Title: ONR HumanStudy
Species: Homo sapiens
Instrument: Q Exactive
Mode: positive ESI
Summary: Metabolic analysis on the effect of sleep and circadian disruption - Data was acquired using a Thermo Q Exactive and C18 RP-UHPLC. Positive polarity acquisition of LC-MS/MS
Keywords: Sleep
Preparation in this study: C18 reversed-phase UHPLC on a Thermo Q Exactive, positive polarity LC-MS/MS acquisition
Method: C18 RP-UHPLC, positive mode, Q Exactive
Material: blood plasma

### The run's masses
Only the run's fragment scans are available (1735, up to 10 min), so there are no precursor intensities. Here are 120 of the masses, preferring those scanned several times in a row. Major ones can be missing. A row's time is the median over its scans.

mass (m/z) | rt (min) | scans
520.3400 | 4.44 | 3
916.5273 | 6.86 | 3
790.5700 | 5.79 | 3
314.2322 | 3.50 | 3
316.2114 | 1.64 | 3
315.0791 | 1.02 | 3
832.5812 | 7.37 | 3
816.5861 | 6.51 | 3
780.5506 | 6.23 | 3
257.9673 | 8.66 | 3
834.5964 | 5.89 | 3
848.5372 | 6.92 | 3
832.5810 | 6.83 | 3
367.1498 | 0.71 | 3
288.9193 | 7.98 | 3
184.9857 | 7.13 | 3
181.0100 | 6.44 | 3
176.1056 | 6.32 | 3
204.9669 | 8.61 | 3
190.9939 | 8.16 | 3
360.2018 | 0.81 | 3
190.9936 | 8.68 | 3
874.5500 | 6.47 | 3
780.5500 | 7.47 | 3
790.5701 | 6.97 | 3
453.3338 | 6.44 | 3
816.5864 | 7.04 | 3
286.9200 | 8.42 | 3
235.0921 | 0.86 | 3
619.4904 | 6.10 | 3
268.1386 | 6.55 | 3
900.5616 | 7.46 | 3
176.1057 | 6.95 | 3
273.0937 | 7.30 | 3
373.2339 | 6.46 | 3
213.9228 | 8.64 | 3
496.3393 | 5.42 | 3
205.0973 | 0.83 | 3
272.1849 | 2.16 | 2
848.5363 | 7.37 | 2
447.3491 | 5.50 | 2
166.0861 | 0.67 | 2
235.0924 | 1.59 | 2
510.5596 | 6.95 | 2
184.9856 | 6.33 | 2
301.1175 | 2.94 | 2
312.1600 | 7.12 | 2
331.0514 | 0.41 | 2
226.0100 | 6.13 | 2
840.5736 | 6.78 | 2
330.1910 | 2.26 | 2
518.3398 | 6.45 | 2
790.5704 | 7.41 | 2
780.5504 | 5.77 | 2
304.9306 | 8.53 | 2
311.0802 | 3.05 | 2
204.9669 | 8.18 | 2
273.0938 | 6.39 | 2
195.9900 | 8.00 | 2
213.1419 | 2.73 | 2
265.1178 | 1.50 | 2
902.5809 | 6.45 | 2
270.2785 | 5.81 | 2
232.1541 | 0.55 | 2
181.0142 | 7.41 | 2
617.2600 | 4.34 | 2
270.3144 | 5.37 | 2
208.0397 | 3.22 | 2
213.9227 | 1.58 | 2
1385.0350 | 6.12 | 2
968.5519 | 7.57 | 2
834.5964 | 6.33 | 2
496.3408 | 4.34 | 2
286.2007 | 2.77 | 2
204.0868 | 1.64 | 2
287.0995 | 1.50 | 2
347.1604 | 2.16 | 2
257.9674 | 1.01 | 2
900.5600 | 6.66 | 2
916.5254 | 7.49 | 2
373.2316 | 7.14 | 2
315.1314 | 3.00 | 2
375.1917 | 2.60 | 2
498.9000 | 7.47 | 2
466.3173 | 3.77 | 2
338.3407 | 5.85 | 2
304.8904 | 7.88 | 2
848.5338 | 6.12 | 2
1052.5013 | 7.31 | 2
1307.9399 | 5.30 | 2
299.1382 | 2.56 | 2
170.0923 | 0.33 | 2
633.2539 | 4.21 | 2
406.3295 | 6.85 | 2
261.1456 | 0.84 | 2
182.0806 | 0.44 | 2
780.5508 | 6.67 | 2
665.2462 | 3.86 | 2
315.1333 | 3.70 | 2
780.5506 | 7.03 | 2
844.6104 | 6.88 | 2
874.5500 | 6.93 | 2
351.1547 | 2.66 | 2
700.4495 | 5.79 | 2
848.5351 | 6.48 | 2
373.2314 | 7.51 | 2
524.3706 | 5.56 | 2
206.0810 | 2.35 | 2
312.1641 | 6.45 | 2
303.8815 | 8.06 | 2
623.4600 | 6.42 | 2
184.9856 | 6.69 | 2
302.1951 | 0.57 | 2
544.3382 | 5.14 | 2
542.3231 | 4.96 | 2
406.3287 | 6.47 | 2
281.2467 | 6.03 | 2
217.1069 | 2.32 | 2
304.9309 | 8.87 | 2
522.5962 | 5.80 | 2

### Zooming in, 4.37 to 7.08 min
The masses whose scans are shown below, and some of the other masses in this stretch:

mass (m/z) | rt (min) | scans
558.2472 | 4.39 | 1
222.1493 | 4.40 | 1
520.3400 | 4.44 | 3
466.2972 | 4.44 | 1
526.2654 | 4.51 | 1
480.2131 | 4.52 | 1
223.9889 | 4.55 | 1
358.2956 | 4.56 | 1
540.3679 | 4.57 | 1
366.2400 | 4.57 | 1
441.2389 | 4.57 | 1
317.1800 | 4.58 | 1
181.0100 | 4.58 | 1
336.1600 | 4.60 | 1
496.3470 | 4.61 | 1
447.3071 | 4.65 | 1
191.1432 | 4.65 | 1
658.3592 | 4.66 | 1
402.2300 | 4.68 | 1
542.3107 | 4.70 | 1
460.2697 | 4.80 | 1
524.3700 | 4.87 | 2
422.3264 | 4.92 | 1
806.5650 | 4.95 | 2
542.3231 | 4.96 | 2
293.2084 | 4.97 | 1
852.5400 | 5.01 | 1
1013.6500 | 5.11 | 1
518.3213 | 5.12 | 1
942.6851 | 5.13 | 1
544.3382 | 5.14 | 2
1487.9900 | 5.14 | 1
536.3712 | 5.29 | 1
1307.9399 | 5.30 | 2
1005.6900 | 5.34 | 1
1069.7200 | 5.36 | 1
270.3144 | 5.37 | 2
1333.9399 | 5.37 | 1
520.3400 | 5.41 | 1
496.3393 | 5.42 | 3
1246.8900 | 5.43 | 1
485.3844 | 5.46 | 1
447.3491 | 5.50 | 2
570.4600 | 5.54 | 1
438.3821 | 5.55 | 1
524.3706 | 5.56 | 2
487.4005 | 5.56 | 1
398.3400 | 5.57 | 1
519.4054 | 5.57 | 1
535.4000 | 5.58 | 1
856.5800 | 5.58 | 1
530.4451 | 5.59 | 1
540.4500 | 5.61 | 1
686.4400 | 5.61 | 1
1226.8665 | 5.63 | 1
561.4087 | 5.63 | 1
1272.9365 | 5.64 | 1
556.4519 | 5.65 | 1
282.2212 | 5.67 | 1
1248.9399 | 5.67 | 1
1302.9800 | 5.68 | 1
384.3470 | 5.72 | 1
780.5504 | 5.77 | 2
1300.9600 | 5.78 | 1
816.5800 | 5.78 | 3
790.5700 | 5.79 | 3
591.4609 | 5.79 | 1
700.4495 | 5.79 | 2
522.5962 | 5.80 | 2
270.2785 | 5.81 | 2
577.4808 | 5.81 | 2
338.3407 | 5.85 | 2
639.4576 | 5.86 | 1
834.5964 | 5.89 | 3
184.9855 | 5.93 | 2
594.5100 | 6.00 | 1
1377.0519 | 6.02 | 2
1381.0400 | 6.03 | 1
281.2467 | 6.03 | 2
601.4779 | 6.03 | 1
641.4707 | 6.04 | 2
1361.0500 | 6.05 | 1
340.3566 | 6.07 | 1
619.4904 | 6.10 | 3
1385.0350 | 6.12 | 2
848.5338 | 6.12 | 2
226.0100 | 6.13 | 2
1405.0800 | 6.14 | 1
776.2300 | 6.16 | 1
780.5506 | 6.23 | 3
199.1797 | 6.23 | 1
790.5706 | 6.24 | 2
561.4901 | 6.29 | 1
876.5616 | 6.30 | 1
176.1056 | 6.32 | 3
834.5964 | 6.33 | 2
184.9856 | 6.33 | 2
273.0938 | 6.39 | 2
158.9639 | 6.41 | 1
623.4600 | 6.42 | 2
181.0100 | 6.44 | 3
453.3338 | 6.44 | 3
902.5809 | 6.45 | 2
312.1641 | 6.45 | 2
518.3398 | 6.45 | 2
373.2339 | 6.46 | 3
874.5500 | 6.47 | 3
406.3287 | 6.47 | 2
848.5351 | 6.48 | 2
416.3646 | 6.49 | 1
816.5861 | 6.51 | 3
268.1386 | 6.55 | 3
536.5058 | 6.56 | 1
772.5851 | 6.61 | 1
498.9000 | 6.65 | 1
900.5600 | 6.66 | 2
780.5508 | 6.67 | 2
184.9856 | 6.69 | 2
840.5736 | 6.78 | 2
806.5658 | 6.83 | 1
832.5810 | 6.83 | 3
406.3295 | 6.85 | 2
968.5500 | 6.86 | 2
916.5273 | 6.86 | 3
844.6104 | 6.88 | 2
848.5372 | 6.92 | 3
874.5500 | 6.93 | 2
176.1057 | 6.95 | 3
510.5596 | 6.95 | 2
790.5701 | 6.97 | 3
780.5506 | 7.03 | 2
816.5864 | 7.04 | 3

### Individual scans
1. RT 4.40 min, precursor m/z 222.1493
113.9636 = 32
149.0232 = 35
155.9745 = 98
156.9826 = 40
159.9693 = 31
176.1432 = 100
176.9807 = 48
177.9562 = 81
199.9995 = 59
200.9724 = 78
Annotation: Composition C13H20NO2+; not identified further. Some main peaks are unassigned, so the spectrum may be mixed.

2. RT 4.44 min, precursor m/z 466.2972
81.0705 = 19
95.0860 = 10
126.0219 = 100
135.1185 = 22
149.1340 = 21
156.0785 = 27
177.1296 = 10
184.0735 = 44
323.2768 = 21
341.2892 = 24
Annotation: Level 4: C26H44NO4S+.
Annotated peaks: 341.2892: C21H41OS+ (C5H3NO3 lost); 323.2768: C21H39S+ (C5H5NO4 lost); 177.1296: C9H21OS+; 126.0219: C2H8NO3S+; 95.0860: C7H11+; 81.0705: C6H9+

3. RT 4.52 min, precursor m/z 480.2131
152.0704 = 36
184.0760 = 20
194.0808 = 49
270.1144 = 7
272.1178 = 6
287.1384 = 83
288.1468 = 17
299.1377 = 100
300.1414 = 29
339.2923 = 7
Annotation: Ion C26H30N3O6+, likely [M+H]+ of C26H29N3O6; structure open. Confidence 0.92. Likely class: Tetrapyrroles and derivatives.
Annotated peaks: 299.1377: C17H19N2O3+ (C9H11NO3 lost); 288.1468: C16H20N2O3+•; 287.1384: C16H19N2O3+ (C10H11NO3 lost); 272.1178: C18H14N3+; 194.0808: C10H12NO3+; 184.0760: C12H10NO+; 152.0704: C8H10NO2+
Possible structures for C26H29N3O6 [M+H]+ (probability): C=CC1=C(C)C(=Cc2[nH]c(Cc3[nH]c(C=O)c(C)c3CCC(=O)O)c(CCC(=O)O)c2C)NC1=O: 0.22; C=CC1=C(C)C(=O)NC1=Cc1[nH]c(Cc2[nH]c(C=O)c(C)c2CCC(=O)O)c(CCC(=O)O)c1C: 0.18; not listed: 0.60

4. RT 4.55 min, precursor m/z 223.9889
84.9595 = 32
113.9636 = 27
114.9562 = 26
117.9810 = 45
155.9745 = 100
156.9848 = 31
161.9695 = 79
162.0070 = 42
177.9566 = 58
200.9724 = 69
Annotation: Reads as inorganic or metal-containing ion. A better scan would help confirm this. Confidence 0.78.

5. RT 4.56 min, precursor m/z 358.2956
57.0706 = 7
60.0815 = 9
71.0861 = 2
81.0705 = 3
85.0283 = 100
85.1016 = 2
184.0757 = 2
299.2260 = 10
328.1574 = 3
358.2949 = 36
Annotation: Composition C20H40NO4+; not identified further. Confidence 1.00. Likely class: Fatty Acyls.
Annotated peaks: 358.2949: C20H40NO4+ precursor; 85.0283: C4H5O2+; 60.0815: C3H10N+; 57.0706: C4H9+

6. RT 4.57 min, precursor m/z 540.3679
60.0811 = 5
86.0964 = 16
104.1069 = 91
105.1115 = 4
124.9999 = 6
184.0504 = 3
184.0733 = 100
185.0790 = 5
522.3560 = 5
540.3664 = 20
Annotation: Ion C26H55NO8P+, likely [M+H]+ of C26H54NO8P; structure open. Confidence 0.94. Likely class: Glycerophospholipids.
Annotated peaks: 540.3664: C26H55NO8P+ precursor; 522.3560: C26H53NO7P+ (H2O lost); 184.0733: C5H15NO4P+; 124.9999: C2H6O4P+; 104.1069: C5H14NO+; 86.0964: C5H12N+; 60.0811: C3H10N+

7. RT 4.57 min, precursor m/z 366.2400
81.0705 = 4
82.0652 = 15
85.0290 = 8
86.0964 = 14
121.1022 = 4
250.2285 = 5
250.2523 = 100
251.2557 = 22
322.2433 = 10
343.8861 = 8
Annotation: Ion C17H37NO5P+, likely [M+H]+ of C17H36NO5P; structure open.

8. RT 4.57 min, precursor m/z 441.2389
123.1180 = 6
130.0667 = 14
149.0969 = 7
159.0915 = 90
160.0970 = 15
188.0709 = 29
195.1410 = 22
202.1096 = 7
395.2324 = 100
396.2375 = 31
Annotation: Mass differences fit CH2O2 to 395.2324. Low-mass fragments fit 159.0915 C10H11N2+, 149.0969 C10H13O+. Possible markers: 159.0915 (tryptophan immonium).

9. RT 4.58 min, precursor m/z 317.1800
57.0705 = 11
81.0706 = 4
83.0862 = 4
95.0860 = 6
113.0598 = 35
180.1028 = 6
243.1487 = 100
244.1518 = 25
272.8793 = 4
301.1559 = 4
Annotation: Low-mass fragments fit 95.0860 C7H11+, 57.0705 C4H9+.

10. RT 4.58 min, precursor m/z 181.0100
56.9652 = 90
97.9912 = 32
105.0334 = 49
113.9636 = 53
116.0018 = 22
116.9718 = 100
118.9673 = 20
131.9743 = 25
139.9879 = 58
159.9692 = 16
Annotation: Reads as inorganic or metal-containing ion. Confidence 0.80.

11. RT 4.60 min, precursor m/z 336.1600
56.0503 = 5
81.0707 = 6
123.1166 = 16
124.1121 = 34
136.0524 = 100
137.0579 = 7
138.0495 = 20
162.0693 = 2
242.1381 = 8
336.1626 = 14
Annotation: Low-mass fragments fit 124.1121 C8H14N+, 123.1166 C9H15+, 81.0707 C6H9+, 56.0503 C3H6N+.

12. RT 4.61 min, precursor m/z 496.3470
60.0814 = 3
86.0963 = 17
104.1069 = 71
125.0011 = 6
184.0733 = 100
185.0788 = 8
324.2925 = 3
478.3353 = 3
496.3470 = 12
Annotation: Low-mass fragments fit 104.1069 C5H14NO+, 86.0963 C5H12N+. Possible markers: 104.1069 (choline).

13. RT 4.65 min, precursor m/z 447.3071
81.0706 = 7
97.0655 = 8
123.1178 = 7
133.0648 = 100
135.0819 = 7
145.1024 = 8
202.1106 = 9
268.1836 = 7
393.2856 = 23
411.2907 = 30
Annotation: Tentative composition C27H43O5+. A better scan would help confirm this. Confidence 0.72.
Annotated peaks: 411.2907: C27H39O3+ (2 H2O lost); 133.0648: C9H9O+; 123.1178: C9H15+; 97.0655: C6H9O+; 81.0706: C6H9+

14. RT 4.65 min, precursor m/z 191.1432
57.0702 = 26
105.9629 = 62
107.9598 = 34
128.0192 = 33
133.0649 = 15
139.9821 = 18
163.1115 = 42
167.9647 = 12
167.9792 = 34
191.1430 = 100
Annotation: Composition C13H19O+; not identified further. A better scan would help confirm this. Some main peaks are unassigned, so the spectrum may be mixed.

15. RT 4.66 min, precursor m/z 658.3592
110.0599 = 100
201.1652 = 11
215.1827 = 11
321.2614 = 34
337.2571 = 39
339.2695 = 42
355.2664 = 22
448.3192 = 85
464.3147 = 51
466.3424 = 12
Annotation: No confident match or formula.

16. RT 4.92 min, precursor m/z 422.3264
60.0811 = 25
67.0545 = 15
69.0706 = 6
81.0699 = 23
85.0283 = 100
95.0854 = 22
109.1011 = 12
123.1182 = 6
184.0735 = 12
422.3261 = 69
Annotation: Composition C25H44NO4+; not identified further. Confidence 1.00. Likely class: Fatty Acyls.
Annotated peaks: 422.3261: C25H44NO4+ precursor; 109.1011: C8H13+; 95.0854: C7H11+; 85.0283: C4H5O2+; 81.0699: C6H9+; 69.0706: C5H9+; 67.0545: C5H7+; 60.0811: C3H10N+

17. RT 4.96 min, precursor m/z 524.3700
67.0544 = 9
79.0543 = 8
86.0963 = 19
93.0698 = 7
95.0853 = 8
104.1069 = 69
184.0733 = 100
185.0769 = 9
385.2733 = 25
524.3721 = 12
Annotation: Level 3: LPC 18:0 | C26H54NO7P | [M+H]+.
Annotated peaks: 524.3721: C26H55NO7P+ precursor; 385.2733: C18H42O6P+ (C8H13NO lost); 184.0733: C5H15NO4P+; 104.1069: C5H14NO+; 95.0853: C7H11+; 93.0698: C7H9+; 86.0963: C5H12N+; 79.0543: C6H7+; 67.0544: C5H7+

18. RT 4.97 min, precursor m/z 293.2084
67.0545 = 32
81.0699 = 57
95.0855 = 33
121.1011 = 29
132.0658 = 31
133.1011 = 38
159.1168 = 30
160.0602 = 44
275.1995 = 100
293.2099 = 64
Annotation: Composition C18H29O3+; not identified further. Confidence 1.00.
Annotated peaks: 293.2099: C18H29O3+ precursor; 275.1995: C18H27O2+ (H2O lost); 159.1168: C12H15+ (C6H14O3 lost); 133.1011: C10H13+ (C8H16O3 lost); 121.1011: C9H13+ (C9H16O3 lost); 95.0855: C7H11+ (C11H18O3 lost); 81.0699: C6H9+; 67.0545: C5H7+

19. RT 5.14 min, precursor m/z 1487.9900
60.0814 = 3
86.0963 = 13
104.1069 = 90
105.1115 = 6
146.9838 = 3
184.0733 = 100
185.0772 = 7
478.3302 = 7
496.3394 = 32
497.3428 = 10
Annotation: Low-mass fragments fit 104.1069 C5H14NO+, 86.0963 C5H12N+. Possible markers: 104.1069 (choline).

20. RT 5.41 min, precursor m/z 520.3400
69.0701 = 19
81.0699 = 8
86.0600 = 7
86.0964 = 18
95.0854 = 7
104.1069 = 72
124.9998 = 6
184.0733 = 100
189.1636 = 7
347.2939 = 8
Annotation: lysophosphatidylcholine; LPC 18:2; C26H50NO7P; [M+H]+.
Annotated peaks: 347.2939: C23H39O2+; 189.1636: C14H21+; 184.0733: C5H15NO4P+; 124.9998: C2H6O4P+; 104.1069: C5H14NO+; 95.0854: C7H11+; 86.0964: C5H12N+; 86.0600: C4H8NO+; 81.0699: C6H9+; 69.0701: C5H9+

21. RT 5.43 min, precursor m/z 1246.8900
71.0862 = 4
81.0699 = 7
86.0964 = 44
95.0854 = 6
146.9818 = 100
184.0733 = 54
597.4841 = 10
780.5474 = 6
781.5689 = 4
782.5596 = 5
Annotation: Low-mass fragments fit 95.0854 C7H11+, 86.0964 C5H12N+, 81.0699 C6H9+.

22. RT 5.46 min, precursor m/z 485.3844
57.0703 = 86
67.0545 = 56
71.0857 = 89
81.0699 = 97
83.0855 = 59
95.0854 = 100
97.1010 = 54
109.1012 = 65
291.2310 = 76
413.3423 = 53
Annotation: Ion C28H53O6+, likely [M+H]+ of C28H52O6; structure open. Confidence 0.91.
Annotated peaks: 413.3423: C28H45O2+; 109.1012: C8H13+; 97.1010: C7H13+; 95.0854: C7H11+; 83.0855: C6H11+; 81.0699: C6H9+; 71.0857: C5H11+; 67.0545: C5H7+; 57.0703: C4H9+

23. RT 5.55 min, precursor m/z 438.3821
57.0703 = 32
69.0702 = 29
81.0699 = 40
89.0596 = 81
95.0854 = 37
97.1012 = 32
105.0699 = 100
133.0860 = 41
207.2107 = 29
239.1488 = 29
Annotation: Low-mass fragments fit 105.0699 C8H9+, 97.1012 C7H13+, 95.0854 C7H11+, 89.0596 C4H9O2+, 81.0699 C6H9+, 69.0702 C5H9+, 57.0703 C4H9+. Possible markers: 89.0596 (polyethylene glycol unit).

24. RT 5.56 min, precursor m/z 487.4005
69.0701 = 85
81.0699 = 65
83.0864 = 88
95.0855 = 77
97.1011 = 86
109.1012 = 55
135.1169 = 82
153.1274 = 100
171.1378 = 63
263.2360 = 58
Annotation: Ion C28H55O6+, likely [M+H]+ of C28H54O6; structure open. Confidence 0.95. Likely class: Fatty Acyls.
Annotated peaks: 263.2360: C18H31O+; 171.1378: C10H19O2+; 153.1274: C10H17O+; 135.1169: C10H15+; 109.1012: C8H13+; 97.1011: C7H13+; 95.0855: C7H11+; 83.0864: C6H11+; 81.0699: C6H9+; 69.0701: C5H9+
Possible structures for C28H54O6 [M+H]+ (probability): CCCCCCCCC(O)C(CCCCCCCC(=O)O)OC(=O)CC(C)CCCC(C)(C)O: 0.14; CCCCCCCCC(OC(=O)CC(C)CCCC(C)(C)O)C(O)CCCCCCCC(=O)O: 0.08; not listed: 0.78

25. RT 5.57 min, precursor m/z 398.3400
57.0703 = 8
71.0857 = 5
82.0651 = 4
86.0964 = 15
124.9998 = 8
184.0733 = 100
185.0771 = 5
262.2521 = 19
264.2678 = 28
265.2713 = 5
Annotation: Low-mass fragments fit 86.0964 C5H12N+, 71.0857 C5H11+, 57.0703 C4H9+.

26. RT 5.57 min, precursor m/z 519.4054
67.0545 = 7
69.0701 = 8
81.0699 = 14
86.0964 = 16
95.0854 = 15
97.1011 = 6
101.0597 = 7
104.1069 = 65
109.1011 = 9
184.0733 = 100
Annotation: Low-mass fragments fit 109.1011 C8H13+, 104.1069 C5H14NO+, 97.1011 C7H13+, 95.0854 C7H11+, 86.0964 C5H12N+, 81.0699 C6H9+, 69.0701 C5H9+, 67.0545 C5H7+. Possible markers: 104.1069 (choline).

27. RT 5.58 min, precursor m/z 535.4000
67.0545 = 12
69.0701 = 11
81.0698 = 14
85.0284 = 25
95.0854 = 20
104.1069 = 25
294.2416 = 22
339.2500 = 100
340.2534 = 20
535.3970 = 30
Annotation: Low-mass fragments fit 104.1069 C5H14NO+, 95.0854 C7H11+, 85.0284 C4H5O2+, 81.0698 C6H9+, 69.0701 C5H9+, 67.0545 C5H7+. Possible markers: 104.1069 (choline).

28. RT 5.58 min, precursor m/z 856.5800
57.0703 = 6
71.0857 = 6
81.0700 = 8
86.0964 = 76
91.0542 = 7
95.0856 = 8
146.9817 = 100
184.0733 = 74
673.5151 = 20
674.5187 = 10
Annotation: Ion C48H84NNaO8P+, likely [M+Na]+ of C48H84NO8P; structure open. Confidence 0.89. Likely class: Glycerophospholipids.
Annotated peaks: 146.9817: C2H5NaO4P+; 95.0856: C7H11+; 91.0542: C7H7+; 86.0964: C5H12N+; 81.0700: C6H9+; 71.0857: C5H11+; 57.0703: C4H9+

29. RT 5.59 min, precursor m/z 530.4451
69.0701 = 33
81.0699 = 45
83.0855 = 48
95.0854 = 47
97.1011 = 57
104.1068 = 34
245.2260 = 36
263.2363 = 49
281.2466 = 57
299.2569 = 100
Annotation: Low-mass fragments fit 104.1068 C5H14NO+, 97.1011 C7H13+, 95.0854 C7H11+, 83.0855 C6H11+, 81.0699 C6H9+, 69.0701 C5H9+. Possible markers: 104.1068 (choline).

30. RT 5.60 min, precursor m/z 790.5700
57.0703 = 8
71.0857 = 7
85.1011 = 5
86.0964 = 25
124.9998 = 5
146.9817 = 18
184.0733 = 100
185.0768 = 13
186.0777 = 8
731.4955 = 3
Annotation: Tentative composition C44H82NNaO7P+. Confidence 0.56. Likely class: Glycerophospholipids.
Annotated peaks: 146.9817: C2H5NaO4P+; 86.0964: C5H12N+; 85.1011: C6H13+; 71.0857: C5H11+; 57.0703: C4H9+

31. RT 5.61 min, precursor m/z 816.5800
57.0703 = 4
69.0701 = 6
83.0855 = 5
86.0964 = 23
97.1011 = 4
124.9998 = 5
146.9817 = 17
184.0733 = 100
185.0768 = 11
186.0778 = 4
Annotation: Low-mass fragments fit 86.0964 C5H12N+, 83.0855 C6H11+, 69.0701 C5H9+.

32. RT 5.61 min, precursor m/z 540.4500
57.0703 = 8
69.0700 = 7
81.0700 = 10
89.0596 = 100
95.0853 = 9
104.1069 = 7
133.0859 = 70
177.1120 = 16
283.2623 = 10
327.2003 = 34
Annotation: Tentative composition C28H62NO8+. A better scan would help confirm this. Confidence 0.70.
Annotated peaks: 327.2003: C14H31O8+; 283.2623: C18H35O2+; 95.0853: C7H11+; 81.0700: C6H9+; 69.0700: C5H9+; 57.0703: C4H9+
Possible structures for C28H58O8 [M+NH4]+ (probability): CCCCCCCCCCCCCCOCCOCCOCCOCCOCCOCCOCCO: 0.31; not listed: 0.69

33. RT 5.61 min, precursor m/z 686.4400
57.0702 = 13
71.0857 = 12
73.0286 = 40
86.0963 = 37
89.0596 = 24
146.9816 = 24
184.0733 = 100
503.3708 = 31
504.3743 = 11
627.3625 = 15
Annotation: Tentatively the lipid PS 30:2 (C36H66NO10P, [M+H-H2O]+). Confidence 0.59.
Annotated peaks: 627.3625: C33H56O9P+ (C3H9N lost); 503.3708: C31H51O5+ (C5H14NO4P lost); 184.0733: C5H15NO4P+; 86.0963: C5H12N+; 73.0286: C3H5O2+; 71.0857: C5H11+; 57.0702: C4H9+

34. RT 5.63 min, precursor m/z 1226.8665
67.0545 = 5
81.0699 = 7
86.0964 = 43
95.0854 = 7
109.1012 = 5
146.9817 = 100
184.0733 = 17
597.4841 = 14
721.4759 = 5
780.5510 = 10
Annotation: Low-mass fragments fit 95.0854 C7H11+, 86.0964 C5H12N+, 81.0699 C6H9+.

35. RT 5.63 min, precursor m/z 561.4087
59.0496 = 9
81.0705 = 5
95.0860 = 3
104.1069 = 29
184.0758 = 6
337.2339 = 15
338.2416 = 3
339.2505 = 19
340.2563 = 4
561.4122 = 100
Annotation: Tentative composition C32H58NaO6+. A better scan would help confirm this. Confidence 0.61.
Annotated peaks: 561.4122: C32H58NaO6+ precursor; 339.2505: C18H36NaO4+; 337.2339: C18H34NaO4+; 95.0860: C7H11+; 81.0705: C6H9+; 59.0496: C3H7O+

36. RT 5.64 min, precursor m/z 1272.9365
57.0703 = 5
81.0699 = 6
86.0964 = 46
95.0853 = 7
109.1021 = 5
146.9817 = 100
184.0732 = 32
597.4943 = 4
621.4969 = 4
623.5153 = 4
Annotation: Low-mass fragments fit 95.0853 C7H11+, 86.0964 C5H12N+, 81.0699 C6H9+, 57.0703 C4H9+.

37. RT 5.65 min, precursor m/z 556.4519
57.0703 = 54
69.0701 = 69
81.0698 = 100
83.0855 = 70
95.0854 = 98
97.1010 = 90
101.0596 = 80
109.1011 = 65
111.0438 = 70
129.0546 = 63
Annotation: Tentative composition C32H62NO6+. Confidence 0.75.
Annotated peaks: 129.0546: C6H9O3+; 111.0438: C6H7O2+; 109.1011: C8H13+; 101.0596: C5H9O2+; 97.1010: C7H13+; 95.0854: C7H11+; 83.0855: C6H11+; 81.0698: C6H9+; 69.0701: C5H9+; 57.0703: C4H9+

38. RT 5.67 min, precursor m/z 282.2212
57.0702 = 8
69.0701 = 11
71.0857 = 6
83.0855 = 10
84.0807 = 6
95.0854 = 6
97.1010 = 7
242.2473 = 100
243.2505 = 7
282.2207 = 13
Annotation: Tentative composition C20H28N+. This spectrum alone may not be enough to confirm it. Some main peaks are unassigned, so the spectrum may be mixed.

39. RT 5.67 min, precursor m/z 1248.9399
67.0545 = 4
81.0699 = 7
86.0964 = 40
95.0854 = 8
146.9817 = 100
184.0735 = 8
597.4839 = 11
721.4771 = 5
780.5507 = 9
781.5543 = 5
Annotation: Low-mass fragments fit 95.0854 C7H11+, 86.0964 C5H12N+, 81.0699 C6H9+.

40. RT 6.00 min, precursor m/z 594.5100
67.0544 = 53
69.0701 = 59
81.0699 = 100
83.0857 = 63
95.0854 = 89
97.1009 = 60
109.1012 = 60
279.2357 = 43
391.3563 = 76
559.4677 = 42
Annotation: Composition C36H68NO5+; not identified further. Confidence 0.93.
Annotated peaks: 391.3563: C26H47O2+; 109.1012: C8H13+; 97.1009: C7H13+; 95.0854: C7H11+; 83.0857: C6H11+; 81.0699: C6H9+; 69.0701: C5H9+; 67.0544: C5H7+

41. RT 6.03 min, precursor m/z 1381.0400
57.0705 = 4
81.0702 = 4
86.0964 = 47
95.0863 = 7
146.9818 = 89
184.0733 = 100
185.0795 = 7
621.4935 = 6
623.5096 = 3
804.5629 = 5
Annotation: Low-mass fragments fit 95.0863 C7H11+, 86.0964 C5H12N+.

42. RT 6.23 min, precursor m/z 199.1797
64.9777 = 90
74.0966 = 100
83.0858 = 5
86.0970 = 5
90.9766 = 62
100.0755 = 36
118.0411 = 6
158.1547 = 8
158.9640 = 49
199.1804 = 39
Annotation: Composition C11H23N2O+; not identified further. A better scan would help confirm this. Some main peaks are unassigned, so the spectrum may be mixed.

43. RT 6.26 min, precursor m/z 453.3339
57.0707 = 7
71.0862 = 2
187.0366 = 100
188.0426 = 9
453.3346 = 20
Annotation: Composition C28H46NaO3+; not identified further. Another ion of the same compound would help confirm this. Confidence 0.93.
Annotated peaks: 453.3346: C28H46NaO3+ precursor; 187.0366: C9H8NaO3+; 57.0707: C4H9+

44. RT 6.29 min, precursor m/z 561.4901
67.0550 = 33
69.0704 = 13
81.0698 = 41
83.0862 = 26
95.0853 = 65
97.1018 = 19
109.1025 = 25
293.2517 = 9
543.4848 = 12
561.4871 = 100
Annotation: Composition C36H65O4+; not identified further. Confidence 0.99.
Annotated peaks: 561.4871: C36H65O4+ precursor; 97.1018: C7H13+; 95.0853: C7H11+; 83.0862: C6H11+; 81.0698: C6H9+; 69.0704: C5H9+; 67.0550: C5H7+

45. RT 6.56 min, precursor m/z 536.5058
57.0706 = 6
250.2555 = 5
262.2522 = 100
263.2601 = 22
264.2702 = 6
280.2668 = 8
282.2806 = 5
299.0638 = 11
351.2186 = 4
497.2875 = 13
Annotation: Ion C34H66NO3+, likely [M+H]+ of C34H65NO3; structure open. Confidence 0.94.
Annotated peaks: 282.2806: C18H36NO+; 264.2702: C18H34N+; 262.2522: C18H32N+; 57.0706: C4H9+

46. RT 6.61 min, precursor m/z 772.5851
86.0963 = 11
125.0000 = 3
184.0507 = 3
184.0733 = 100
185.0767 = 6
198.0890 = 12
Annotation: Composition C43H83NO8P+; not identified further. Confidence 1.00. Likely class: Glycerophospholipids.
Annotated peaks: 198.0890: C6H17NO4P+; 184.0733: C5H15NO4P+; 86.0963: C5H12N+

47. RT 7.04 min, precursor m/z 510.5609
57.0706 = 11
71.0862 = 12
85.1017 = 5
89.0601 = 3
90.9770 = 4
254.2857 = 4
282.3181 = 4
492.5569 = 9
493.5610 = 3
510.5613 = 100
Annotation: Ion C34H72NO+, likely [M+H]+ of C34H71NO; structure open. Confidence 0.93.
Annotated peaks: 510.5613: C34H72NO+ precursor; 254.2857: C17H36N+; 85.1017: C6H13+; 71.0862: C5H11+; 57.0706: C4H9+
Possible structures for C34H71NO [M+H]+ (probability): CCCCCCCCCCCCCCCCCC[NH+]([O-])CCCCCCCCCCCCCCCC (in silico): 0.14; N-ethyl-N-hexadecylhexadecan-1-amine oxide, CCCCCCCCCCCCCCCC[N+]([O-])(CC)CCCCCCCCCCCCCCCC: 0.04; not listed: 0.82

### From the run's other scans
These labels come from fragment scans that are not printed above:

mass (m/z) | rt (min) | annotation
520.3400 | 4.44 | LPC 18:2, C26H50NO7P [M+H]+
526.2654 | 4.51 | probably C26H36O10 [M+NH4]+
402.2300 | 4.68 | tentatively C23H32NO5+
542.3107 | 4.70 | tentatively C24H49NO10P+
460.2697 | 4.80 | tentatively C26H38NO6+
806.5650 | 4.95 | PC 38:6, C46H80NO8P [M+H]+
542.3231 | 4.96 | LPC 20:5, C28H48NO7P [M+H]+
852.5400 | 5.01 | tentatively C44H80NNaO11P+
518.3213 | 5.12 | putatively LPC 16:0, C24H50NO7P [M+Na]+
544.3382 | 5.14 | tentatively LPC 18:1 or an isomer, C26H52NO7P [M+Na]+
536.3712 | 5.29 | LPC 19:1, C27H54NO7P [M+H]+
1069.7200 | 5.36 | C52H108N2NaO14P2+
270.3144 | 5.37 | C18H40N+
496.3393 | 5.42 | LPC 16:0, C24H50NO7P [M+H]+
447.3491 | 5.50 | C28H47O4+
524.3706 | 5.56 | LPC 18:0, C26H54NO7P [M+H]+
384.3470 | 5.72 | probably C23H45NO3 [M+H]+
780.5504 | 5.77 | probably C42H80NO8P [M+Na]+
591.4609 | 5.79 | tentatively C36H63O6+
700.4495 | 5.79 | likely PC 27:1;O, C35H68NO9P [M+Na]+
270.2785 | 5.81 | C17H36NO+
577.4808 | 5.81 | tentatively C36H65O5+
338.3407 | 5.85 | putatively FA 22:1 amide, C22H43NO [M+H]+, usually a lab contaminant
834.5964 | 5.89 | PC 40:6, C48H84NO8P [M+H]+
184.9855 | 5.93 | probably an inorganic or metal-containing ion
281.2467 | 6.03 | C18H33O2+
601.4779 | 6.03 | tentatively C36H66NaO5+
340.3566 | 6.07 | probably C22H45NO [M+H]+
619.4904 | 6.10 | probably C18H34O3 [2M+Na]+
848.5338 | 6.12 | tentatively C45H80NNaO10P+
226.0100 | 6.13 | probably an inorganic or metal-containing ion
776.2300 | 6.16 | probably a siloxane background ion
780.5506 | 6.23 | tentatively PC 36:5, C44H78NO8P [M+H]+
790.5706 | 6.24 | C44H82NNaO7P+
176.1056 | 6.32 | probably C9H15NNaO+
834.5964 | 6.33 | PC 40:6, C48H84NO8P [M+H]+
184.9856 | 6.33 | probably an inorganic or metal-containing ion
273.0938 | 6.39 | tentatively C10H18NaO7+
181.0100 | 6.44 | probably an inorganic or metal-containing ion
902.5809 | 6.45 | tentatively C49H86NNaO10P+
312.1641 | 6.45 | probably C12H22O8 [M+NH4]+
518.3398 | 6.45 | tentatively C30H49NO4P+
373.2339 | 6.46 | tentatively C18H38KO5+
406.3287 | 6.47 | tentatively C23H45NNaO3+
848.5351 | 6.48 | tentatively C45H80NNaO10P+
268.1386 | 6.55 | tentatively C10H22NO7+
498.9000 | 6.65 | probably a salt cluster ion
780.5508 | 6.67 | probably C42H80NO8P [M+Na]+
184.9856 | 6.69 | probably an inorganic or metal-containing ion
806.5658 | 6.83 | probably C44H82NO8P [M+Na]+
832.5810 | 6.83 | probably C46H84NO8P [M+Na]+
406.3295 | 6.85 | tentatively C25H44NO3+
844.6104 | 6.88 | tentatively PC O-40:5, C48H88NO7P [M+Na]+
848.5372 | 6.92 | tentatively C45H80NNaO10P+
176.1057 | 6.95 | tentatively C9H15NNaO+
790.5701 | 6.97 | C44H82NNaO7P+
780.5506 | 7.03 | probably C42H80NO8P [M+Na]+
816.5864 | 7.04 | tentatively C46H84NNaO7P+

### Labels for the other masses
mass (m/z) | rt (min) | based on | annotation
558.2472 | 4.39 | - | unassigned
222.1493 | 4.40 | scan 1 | probably C13H20NO2+ (the spectrum may be mixed)
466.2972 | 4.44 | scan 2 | C26H44NO4S+
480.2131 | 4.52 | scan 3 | probably C26H29N3O6 [M+H]+
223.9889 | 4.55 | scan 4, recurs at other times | probably an inorganic or metal-containing ion (perhaps background, or a peak's tail)
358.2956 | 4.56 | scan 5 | C20H40NO4+
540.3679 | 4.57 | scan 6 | probably C26H54NO8P [M+H]+
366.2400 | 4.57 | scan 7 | probably C17H36NO5P [M+H]+
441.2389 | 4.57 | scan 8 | unassigned
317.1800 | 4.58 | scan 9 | unassigned
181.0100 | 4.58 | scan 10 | probably an inorganic or metal-containing ion
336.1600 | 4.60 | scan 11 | unassigned
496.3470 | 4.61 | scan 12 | unassigned
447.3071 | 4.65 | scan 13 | tentatively C27H43O5+
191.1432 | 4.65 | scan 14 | probably C13H19O+ (the spectrum may be mixed)
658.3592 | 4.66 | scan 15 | unassigned
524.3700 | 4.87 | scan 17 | LPC 18:0, C26H54NO7P [M+H]+
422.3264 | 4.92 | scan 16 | C25H44NO4+
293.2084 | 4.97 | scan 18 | C18H29O3+
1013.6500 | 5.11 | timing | probably [2M+Na]+ of the molecule that gives 518.3213 (putatively LPC 16:0)
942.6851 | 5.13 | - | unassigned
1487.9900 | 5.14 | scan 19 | unassigned
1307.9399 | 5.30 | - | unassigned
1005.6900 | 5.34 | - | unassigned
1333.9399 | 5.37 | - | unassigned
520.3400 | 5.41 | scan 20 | LPC 18:2, C26H50NO7P [M+H]+
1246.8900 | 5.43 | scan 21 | unassigned
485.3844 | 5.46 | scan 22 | probably C28H52O6 [M+H]+
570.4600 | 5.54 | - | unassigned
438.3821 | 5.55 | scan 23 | unassigned
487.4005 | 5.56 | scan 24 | probably C28H54O6 [M+H]+
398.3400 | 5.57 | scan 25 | unassigned
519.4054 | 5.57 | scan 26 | unassigned
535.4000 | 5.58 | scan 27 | unassigned
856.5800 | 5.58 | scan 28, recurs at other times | probably C48H84NO8P [M+Na]+ (perhaps background, or a peak's tail)
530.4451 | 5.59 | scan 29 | unassigned
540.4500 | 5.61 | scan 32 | tentatively C28H62NO8+
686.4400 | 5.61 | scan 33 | tentatively PS 30:2, C36H66NO10P [M+H-H2O]+
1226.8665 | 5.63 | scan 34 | unassigned
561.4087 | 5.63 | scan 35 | tentatively C32H58NaO6+
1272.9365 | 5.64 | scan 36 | unassigned
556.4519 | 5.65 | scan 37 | tentatively C32H62NO6+
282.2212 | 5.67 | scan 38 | tentatively C20H28N+ (the spectrum may be mixed)
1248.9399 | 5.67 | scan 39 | unassigned
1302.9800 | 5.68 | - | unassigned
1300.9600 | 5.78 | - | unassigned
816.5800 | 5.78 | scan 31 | unassigned
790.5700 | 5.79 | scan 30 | tentatively C44H82NNaO7P+
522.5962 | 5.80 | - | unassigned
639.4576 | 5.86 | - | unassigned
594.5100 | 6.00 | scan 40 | C36H68NO5+
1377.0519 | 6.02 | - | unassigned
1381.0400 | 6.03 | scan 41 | unassigned
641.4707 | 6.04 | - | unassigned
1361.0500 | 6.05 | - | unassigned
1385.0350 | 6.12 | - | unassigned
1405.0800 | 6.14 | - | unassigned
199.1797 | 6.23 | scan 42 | probably C11H23N2O+ (the spectrum may be mixed)
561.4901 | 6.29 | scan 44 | C36H65O4+
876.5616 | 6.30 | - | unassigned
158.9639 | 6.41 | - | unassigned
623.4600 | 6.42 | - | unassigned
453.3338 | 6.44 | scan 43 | probably C28H46NaO3+
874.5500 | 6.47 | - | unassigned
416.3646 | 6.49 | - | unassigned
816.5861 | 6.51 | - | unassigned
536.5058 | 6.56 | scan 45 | probably C34H65NO3 [M+H]+
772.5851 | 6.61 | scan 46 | C43H83NO8P+
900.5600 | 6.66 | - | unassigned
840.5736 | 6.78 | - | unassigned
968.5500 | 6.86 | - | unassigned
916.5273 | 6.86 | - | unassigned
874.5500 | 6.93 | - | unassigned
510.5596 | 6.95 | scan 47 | probably C34H71NO [M+H]+

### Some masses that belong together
- At 5.12 min, 2 masses probably come from one molecule, putatively LPC 16:0 (C24H50NO7P): 518.3213 [M+Na]+ and 1013.6500 [2M+Na]+.